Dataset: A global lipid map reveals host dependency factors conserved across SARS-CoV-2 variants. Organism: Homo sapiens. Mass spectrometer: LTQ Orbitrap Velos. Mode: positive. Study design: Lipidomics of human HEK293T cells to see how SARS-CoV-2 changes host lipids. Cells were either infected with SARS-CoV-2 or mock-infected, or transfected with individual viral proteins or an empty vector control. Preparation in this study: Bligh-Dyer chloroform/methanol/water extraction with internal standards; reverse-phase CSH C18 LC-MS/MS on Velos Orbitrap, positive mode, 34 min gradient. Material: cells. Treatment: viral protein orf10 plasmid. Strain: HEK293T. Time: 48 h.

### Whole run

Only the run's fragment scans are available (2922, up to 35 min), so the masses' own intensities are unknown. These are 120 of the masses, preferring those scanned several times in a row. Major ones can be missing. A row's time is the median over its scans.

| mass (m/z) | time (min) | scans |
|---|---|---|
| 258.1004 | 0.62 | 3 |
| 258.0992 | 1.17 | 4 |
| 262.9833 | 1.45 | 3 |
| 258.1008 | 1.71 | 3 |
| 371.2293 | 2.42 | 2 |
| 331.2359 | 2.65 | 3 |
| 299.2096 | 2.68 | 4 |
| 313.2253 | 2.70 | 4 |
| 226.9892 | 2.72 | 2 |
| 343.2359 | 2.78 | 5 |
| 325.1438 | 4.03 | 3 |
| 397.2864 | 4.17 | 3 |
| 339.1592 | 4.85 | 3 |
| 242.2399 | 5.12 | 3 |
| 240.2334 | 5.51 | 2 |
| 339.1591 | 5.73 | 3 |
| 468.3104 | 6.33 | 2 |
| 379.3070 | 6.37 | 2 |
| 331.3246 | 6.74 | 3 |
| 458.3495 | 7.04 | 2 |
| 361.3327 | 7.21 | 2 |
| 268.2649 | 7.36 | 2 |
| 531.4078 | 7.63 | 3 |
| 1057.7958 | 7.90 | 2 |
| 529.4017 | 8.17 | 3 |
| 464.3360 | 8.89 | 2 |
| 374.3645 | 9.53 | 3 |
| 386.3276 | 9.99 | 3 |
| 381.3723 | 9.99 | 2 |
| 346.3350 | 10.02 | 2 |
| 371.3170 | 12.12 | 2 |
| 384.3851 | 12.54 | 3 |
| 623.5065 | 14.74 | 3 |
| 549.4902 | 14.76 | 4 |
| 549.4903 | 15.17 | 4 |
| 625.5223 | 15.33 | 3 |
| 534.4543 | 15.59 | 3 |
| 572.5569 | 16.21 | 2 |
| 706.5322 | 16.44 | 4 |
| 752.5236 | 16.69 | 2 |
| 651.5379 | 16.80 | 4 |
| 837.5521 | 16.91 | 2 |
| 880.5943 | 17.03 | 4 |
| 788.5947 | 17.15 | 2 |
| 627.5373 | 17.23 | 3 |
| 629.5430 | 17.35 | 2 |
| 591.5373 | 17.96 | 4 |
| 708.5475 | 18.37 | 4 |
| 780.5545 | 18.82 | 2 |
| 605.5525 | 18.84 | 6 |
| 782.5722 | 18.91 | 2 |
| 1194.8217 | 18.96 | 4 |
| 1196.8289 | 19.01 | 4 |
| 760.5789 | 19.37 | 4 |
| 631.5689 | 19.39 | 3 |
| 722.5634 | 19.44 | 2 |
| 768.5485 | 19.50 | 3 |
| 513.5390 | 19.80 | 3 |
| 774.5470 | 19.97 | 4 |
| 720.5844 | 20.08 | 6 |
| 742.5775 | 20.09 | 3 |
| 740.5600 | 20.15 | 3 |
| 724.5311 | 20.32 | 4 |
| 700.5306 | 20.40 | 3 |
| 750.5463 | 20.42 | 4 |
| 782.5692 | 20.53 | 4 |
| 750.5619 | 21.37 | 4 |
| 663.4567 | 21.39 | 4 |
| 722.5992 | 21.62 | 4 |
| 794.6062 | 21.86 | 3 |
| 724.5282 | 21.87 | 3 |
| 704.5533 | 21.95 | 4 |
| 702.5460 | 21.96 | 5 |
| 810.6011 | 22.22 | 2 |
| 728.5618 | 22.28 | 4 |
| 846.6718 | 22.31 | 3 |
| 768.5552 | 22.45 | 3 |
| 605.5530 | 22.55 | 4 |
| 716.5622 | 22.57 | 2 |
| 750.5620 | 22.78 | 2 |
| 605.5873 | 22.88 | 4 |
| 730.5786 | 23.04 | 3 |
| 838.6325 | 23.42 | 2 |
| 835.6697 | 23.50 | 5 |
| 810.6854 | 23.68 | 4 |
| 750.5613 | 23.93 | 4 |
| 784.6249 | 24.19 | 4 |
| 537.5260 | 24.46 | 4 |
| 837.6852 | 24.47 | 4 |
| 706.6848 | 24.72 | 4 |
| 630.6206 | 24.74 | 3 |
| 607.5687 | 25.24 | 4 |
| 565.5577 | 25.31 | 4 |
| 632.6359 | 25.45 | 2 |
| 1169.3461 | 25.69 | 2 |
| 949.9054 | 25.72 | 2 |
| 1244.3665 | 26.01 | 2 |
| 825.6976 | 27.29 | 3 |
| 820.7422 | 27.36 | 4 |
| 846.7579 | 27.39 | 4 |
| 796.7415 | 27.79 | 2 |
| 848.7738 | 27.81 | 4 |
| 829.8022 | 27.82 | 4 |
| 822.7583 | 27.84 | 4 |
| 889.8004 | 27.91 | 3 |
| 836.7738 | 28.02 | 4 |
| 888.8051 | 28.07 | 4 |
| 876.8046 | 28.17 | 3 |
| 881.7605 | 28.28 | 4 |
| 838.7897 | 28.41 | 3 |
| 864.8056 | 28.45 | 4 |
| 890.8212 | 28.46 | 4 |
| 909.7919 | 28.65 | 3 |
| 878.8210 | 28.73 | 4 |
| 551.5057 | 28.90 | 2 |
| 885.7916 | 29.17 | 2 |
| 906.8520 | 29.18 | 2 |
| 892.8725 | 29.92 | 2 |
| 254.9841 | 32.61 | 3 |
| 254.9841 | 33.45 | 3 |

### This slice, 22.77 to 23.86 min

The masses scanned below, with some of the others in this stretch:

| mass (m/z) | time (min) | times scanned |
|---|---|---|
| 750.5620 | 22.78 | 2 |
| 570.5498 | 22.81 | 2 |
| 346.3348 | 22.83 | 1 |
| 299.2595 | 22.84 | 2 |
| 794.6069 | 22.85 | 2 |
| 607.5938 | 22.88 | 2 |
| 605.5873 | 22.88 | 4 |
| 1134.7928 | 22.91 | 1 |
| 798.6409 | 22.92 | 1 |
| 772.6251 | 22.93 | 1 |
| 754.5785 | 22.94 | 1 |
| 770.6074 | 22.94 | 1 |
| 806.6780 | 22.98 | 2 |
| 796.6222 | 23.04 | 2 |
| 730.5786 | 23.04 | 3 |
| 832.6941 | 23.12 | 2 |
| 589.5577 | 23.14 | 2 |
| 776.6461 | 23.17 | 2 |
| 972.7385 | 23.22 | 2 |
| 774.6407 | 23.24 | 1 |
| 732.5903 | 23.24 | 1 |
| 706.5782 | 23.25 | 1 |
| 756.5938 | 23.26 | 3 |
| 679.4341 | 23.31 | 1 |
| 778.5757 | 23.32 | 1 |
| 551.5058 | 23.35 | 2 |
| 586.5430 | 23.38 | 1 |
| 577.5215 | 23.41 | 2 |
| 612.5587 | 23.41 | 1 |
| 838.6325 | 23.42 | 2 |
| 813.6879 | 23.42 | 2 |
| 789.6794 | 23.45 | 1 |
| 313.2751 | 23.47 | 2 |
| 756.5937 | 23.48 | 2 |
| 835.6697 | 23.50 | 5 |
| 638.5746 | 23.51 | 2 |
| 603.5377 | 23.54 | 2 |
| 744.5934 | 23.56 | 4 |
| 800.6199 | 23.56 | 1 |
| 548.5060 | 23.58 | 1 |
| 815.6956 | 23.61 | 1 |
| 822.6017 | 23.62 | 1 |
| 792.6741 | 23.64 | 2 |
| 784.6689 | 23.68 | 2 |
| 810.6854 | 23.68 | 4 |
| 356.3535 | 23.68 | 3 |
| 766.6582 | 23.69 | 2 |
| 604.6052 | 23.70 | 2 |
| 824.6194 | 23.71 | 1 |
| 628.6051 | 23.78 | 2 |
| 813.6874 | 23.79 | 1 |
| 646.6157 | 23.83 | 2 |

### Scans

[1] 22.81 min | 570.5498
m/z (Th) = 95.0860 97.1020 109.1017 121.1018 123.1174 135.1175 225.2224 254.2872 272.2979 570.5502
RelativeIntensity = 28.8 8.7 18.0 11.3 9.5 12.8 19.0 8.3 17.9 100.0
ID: Small ions: 135.1175 C10H15+, 123.1174 C9H15+, 121.1018 C9H13+, 109.1017 C8H13+, 97.1020 C7H13+, 95.0860 C7H11+. Ranked ion formulas (unconfirmed): C35H72NO4+, score 0.28.

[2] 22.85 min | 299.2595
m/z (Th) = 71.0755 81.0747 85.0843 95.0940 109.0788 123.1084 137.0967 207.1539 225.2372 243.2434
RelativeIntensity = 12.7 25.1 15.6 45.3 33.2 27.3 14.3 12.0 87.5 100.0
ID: The ion is C18H35O3+. This scan alone may not settle the call. Much of the strong signal is not assigned to this ion.

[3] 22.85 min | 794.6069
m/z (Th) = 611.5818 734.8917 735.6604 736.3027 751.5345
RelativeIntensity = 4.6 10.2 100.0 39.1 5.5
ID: The ion is C44H86NNaO7P+. This scan alone may not settle the call. Much of the strong signal is not assigned to this ion.

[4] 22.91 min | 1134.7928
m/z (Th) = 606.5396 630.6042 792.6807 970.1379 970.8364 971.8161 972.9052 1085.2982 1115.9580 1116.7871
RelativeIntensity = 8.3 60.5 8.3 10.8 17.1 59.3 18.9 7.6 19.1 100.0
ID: Tentative composition C60H112NO18+.

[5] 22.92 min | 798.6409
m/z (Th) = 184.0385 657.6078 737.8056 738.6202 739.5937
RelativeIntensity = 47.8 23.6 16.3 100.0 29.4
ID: Tentatively the lipid PC O-38:3 (C46H88NO7P, [M+H]+). This scan alone may not settle the call.
Fragment ions:
  m/z 184.0385 C4H11NO5P+
  m/z 738.6202 C44H85NO5P+ (loss of C2H4O2)

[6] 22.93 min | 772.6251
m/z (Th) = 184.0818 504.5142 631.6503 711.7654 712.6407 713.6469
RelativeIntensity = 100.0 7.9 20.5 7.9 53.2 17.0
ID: Tentative composition C44H87NO7P+.

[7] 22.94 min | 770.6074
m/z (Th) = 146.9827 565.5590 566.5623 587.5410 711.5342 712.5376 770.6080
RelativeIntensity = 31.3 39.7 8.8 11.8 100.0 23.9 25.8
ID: Likely formula C42H86NO7P ([M+Na]+, ion C42H86NNaO7P+). Class: Glycerophospholipids.
Fragment ions:
  m/z 146.9827 C2H5NaO4P+
  m/z 565.5590 C37H73O3+
  m/z 711.5342 C39H77NaO7P+ (loss of C3H9N)
  m/z 770.6080 C42H86NNaO7P+ precursor

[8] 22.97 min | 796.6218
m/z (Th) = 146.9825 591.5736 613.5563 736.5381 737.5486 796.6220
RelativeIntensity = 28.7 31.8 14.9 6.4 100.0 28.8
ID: Tentative composition C44H88NNaO7P+. Class: Glycerophospholipids.
Fragment ions:
  m/z 146.9825 C2H5NaO4P+
  m/z 591.5736 C39H75O3+
  m/z 737.5486 C41H79NaO7P+ (loss of C3H9N)
  m/z 796.6220 C44H88NNaO7P+ precursor

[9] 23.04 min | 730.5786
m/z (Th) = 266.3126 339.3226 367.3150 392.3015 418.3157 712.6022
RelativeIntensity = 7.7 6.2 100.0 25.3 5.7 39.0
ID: The ion is C41H81NO7P+. Class: Glycerophospholipids.

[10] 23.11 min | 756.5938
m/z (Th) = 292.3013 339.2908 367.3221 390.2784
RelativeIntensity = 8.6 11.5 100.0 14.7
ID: The ion is C43H83NO7P+. Class: Glycerophospholipids.
Fragment ions:
  m/z 292.3013 C20H38N+
  m/z 339.2908 C21H39O3+
  m/z 367.3221 C23H43O3+
  m/z 390.2784 C20H41NO4P+

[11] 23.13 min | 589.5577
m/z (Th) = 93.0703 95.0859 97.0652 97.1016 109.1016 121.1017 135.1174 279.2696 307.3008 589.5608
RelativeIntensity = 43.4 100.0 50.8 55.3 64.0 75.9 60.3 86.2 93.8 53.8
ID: The ion is C39H73O3+.
Fragment ions:
  m/z 93.0703 C7H9+
  m/z 95.0859 C7H11+
  m/z 97.0652 C6H9O+
  m/z 97.1016 C7H13+
  m/z 109.1016 C8H13+
  m/z 121.1017 C9H13+
  m/z 135.1174 C10H15+
  m/z 279.2696 C19H35O+
  m/z 307.3008 C21H39O+
  m/z 589.5608 C39H73O3+ precursor

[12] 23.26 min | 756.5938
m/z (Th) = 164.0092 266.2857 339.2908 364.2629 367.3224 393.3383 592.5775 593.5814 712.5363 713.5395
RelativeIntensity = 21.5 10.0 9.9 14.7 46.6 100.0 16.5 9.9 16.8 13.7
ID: The ion is C43H83NO7P+. Class: Glycerophospholipids.
Fragment ions:
  m/z 266.2857 C18H36N+
  m/z 339.2908 C21H39O3+
  m/z 364.2629 C18H39NO4P+
  m/z 367.3224 C23H43O3+
  m/z 393.3383 C25H45O3+
  m/z 713.5395 C40H76NO7P+•

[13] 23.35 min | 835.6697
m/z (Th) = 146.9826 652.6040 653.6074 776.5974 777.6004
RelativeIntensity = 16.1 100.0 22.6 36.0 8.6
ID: Likely formula C47H93N2O6P ([M+Na]+, ion C47H93N2NaO6P+). Class: Sphingolipids.
Fragment ions:
  m/z 146.9826 C2H5NaO4P+
  m/z 776.5974 C44H84NNaO6P+ (loss of C3H9N)

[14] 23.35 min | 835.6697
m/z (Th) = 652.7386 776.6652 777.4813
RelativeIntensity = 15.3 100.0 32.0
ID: The ion is C47H93N2NaO6P+. This scan alone may not settle the call.

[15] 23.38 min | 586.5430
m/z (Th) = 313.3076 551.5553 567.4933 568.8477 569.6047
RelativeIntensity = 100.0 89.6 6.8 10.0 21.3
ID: The ion is C35H72NO5+. This scan alone may not settle the call. Much of the strong signal is not assigned to this ion.

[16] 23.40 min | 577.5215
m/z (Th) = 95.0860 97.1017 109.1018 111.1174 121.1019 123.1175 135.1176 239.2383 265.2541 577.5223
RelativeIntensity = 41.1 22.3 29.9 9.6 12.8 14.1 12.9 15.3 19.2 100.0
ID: The ion is C37H69O4+. Class: Glycerolipids.
Fragment ions:
  m/z 95.0860 C7H11+
  m/z 97.1017 C7H13+
  m/z 109.1018 C8H13+
  m/z 111.1174 C8H15+
  m/z 121.1019 C9H13+
  m/z 123.1175 C9H15+
  m/z 135.1176 C10H15+
  m/z 239.2383 C16H31O+
  m/z 265.2541 C18H33O+
  m/z 577.5223 C37H69O4+ precursor

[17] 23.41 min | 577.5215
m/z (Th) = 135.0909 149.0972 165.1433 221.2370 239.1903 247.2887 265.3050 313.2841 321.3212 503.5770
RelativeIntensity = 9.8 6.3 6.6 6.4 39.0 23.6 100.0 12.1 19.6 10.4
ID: Tentative composition C37H69O4+. This scan alone may not settle the call. Much of the strong signal is not assigned to this ion.

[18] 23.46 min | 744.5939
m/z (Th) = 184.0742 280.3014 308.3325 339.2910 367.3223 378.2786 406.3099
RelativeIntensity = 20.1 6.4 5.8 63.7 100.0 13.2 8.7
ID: Likely formula C42H82NO7P ([M+H]+, ion C42H83NO7P+). Class: Glycerophospholipids.
Fragment ions:
  m/z 184.0742 C5H15NO4P+
  m/z 280.3014 C19H38N+
  m/z 308.3325 C21H42N+
  m/z 339.2910 C21H39O3+
  m/z 367.3223 C23H43O3+
  m/z 378.2786 C19H41NO4P+
  m/z 406.3099 C21H45NO4P+

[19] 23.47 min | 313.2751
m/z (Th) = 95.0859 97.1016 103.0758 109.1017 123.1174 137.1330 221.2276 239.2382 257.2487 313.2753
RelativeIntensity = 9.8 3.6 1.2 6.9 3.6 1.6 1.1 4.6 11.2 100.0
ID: The ion is C19H37O3+. Class: Glycerolipids.
Fragment ions:
  m/z 95.0859 C7H11+
  m/z 97.1016 C7H13+
  m/z 103.0758 C5H11O2+
  m/z 109.1017 C8H13+
  m/z 123.1174 C9H15+
  m/z 137.1330 C10H17+
  m/z 221.2276 C16H29+ (loss of C3H8O3)
  m/z 239.2382 C16H31O+ (loss of C3H6O2)
  m/z 257.2487 C16H33O2+ (loss of C3H4O)
  m/z 313.2753 C19H37O3+ precursor

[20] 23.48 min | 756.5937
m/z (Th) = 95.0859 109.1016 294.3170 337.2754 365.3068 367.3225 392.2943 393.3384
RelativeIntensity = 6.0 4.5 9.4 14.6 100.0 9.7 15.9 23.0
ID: The ion is C43H83NO7P+. Class: Glycerophospholipids.
Fragment ions:
  m/z 95.0859 C7H11+
  m/z 109.1016 C8H13+
  m/z 294.3170 C20H40N+
  m/z 337.2754 C21H37O3+
  m/z 365.3068 C23H41O3+
  m/z 367.3225 C23H43O3+
  m/z 392.2943 C20H43NO4P+
  m/z 393.3384 C25H45O3+

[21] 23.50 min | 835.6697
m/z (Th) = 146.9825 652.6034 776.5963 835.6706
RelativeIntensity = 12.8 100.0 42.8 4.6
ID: [M+Na]+ of SM 42:2;O2, C47H93N2O6P.
Fragment ions:
  m/z 146.9825 C2H5NaO4P+
  m/z 652.6034 C42H79NNaO2+
  m/z 776.5963 C44H84NNaO6P+ (loss of C3H9N)
  m/z 835.6706 C47H93N2NaO6P+ precursor

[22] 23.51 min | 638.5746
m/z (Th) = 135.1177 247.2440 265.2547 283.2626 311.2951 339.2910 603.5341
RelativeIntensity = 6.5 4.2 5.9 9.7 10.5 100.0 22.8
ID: Level 3: DG 18:1_18:1 | C39H72O5 | [M+NH4]+.
Fragment ions:
  m/z 135.1177 C10H15+
  m/z 247.2440 C18H31+
  m/z 265.2547 C18H33O+
  m/z 311.2951 C20H39O2+
  m/z 339.2910 C21H39O3+

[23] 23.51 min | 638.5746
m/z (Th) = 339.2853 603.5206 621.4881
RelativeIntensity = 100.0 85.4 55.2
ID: Tentative composition C39H76NO5+. Much of the strong signal is not assigned to this ion.

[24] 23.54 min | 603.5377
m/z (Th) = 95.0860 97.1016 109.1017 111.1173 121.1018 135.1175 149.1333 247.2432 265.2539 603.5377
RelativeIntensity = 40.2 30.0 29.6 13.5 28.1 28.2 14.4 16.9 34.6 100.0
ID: The ion is C39H71O4+. Class: Glycerolipids.
Fragment ions:
  m/z 95.0860 C7H11+
  m/z 97.1016 C7H13+
  m/z 109.1017 C8H13+
  m/z 111.1173 C8H15+
  m/z 121.1018 C9H13+
  m/z 135.1175 C10H15+
  m/z 149.1333 C11H17+
  m/z 247.2432 C18H31+
  m/z 265.2539 C18H33O+
  m/z 603.5377 C39H71O4+ precursor

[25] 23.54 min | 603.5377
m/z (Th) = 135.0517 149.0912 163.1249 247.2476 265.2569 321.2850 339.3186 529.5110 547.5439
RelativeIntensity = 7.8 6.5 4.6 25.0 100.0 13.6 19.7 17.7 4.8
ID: Tentative composition C39H71O4+. This scan alone may not settle the call. Much of the strong signal is not assigned to this ion.

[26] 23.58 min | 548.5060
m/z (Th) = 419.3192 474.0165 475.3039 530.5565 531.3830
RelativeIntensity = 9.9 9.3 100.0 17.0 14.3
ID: Tentative composition C35H66NO3+. This scan alone may not settle the call. Much of the strong signal is not assigned to this ion.

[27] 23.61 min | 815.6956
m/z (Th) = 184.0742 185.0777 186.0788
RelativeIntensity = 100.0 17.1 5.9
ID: Tentatively the lipid SM 42:2;O2 (C47H93N2O6P, [M+H]+). The selected precursor is its M+2 isotope peak.

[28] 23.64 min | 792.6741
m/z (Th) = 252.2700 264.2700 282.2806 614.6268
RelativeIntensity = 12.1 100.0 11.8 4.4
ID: Likely the lipid HexCer 42:2;O2 (C48H91NO8, [M+H-H2O]+).
Fragment ions:
  m/z 252.2700 C17H34N+
  m/z 264.2700 C18H34N+
  m/z 282.2806 C18H36NO+
  m/z 614.6268 C42H80NO+

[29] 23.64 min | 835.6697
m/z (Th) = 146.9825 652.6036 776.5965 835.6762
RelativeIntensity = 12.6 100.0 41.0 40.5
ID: [M+Na]+ of SM 42:2;O2, C47H93N2O6P.
Fragment ions:
  m/z 146.9825 C2H5NaO4P+
  m/z 776.5965 C44H84NNaO6P+ (loss of C3H9N)
  m/z 835.6762 C47H93N2NaO6P+ precursor

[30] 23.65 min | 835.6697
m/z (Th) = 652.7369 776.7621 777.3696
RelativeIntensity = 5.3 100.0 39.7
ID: The ion is C47H93N2NaO6P+. This scan alone may not settle the call. Much of the strong signal is not assigned to this ion.

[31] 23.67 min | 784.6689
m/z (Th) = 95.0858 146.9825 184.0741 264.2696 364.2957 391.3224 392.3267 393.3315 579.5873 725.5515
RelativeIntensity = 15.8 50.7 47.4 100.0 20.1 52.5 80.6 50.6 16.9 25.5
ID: Fragments are those of a hexosylceramide. Mass fits HexCer 18:1;O2/22:0, C46H89NO8, as [M+H]+. Double-bond positions are not determined.
Fragment ions:
  m/z 95.0858 C7H11+
  m/z 264.2696 C18H34N+
  m/z 391.3224 C25H43O3+

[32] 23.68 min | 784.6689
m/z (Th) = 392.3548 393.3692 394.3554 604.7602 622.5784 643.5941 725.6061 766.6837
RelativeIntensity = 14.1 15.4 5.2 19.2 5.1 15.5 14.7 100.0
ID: Tentative composition C46H90NO8+. This scan alone may not settle the call. Much of the strong signal is not assigned to this ion.

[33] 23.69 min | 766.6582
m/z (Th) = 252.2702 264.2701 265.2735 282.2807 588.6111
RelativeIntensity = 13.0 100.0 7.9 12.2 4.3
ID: Likely formula C46H89NO8 ([M+H-H2O]+, ion C46H88NO7+). Class: Sphingolipids.
Fragment ions:
  m/z 252.2702 C17H34N+
  m/z 264.2701 C18H34N+
  m/z 282.2807 C18H36NO+
  m/z 588.6111 C40H78NO+

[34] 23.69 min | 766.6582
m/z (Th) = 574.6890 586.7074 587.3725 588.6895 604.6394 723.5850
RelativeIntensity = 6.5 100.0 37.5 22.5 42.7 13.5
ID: The ion is C46H88NO7+. This scan alone may not settle the call. Much of the strong signal is not assigned to this ion.

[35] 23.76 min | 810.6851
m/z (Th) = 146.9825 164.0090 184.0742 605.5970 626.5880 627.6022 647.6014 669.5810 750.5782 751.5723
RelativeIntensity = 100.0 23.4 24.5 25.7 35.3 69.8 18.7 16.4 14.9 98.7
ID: Tentative composition C48H92NO8+. This scan alone may not settle the call.

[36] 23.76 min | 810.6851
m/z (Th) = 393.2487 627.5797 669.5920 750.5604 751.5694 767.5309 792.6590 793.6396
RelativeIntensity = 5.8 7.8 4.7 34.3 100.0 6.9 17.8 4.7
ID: Tentative composition C48H92NO8+. Much of the strong signal is not assigned to this ion.

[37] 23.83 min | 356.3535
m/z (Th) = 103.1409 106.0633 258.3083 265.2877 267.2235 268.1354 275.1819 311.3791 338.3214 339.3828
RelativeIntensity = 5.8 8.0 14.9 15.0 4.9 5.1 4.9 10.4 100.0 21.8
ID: Tentative composition C22H46NO2+. Much of the strong signal is not assigned to this ion.

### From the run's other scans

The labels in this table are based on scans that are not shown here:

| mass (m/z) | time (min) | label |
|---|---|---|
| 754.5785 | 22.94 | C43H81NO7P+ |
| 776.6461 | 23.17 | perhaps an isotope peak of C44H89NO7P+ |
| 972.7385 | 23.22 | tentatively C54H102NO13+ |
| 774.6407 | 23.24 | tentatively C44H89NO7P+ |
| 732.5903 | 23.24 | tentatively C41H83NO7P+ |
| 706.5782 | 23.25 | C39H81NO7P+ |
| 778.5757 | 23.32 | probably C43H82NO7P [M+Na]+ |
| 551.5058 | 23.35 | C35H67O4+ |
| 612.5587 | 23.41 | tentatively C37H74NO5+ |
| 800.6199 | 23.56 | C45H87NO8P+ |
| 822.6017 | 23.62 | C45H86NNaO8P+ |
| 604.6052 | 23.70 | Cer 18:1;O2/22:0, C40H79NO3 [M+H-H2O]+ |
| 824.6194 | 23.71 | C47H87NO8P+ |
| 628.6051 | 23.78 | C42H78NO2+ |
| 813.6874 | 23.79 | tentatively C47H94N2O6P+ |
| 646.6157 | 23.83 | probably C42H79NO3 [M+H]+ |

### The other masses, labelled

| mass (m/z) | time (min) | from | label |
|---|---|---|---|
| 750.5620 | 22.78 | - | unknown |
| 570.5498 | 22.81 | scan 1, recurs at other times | unknown (perhaps background, or a peak's tail) |
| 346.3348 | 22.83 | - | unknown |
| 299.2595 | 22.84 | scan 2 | probably C18H35O3+ (the spectrum may be mixed) |
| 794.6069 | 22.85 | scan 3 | probably C44H86NNaO7P+ (the spectrum may be mixed) |
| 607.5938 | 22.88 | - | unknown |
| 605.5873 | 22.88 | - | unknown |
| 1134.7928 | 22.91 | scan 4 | tentatively C60H112NO18+ |
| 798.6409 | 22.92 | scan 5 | tentatively PC O-38:3, C46H88NO7P [M+H]+ |
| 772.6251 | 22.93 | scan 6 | tentatively C44H87NO7P+ |
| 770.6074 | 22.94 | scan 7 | probably C42H86NO7P [M+Na]+ |
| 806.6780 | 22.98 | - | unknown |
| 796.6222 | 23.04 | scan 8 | tentatively C44H88NNaO7P+ |
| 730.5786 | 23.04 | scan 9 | C41H81NO7P+ |
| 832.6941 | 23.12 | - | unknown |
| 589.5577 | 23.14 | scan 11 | C39H73O3+ |
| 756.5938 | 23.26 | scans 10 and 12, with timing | probably [M+H]+ of the molecule that gives 778.5757 (C43H82NO7P) |
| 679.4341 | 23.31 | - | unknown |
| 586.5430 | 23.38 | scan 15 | probably C35H72NO5+ (the spectrum may be mixed) |
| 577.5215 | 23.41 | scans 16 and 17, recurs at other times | C37H69O4+ (perhaps background, or a peak's tail) |
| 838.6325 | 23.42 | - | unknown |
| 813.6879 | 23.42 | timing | probably [M+H]+ of the molecule that gives 835.6697 (SM 42:2;O2) |
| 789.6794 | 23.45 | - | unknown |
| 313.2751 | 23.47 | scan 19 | C19H37O3+ |
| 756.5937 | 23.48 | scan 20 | C43H83NO7P+ |
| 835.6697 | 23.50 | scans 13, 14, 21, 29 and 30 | SM 42:2;O2, C47H93N2O6P [M+Na]+ |
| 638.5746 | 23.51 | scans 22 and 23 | DG 18:1_18:1, C39H72O5 [M+NH4]+ |
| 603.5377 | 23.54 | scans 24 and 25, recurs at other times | C39H71O4+ (perhaps background, or a peak's tail) |
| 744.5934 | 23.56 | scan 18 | probably C42H82NO7P [M+H]+ |
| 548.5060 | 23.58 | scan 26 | tentatively C35H66NO3+ (the spectrum may be mixed) |
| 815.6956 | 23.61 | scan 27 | perhaps an isotope peak of C47H94N2O6P+ |
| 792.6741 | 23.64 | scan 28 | likely HexCer 42:2;O2, C48H91NO8 [M+H-H2O]+ |
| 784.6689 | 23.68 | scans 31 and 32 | HexCer 18:1;O2/22:0, C46H89NO8 [M+H]+ |
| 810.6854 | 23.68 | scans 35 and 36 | tentatively C48H92NO8+ |
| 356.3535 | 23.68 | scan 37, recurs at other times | tentatively C22H46NO2+ (the spectrum may be mixed) (perhaps background, or a peak's tail) |
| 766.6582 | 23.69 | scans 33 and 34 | probably C46H89NO8 [M+H-H2O]+ |

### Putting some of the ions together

- At 23.32 min, 2 masses probably come from one molecule, C43H82NO7P: 778.5757 [M+Na]+ and 756.5938 [M+H]+.
- At 23.50 min, 2 masses probably come from one molecule, SM 42:2;O2 (C47H93N2O6P): 835.6697 [M+Na]+ and 813.6879 [M+H]+.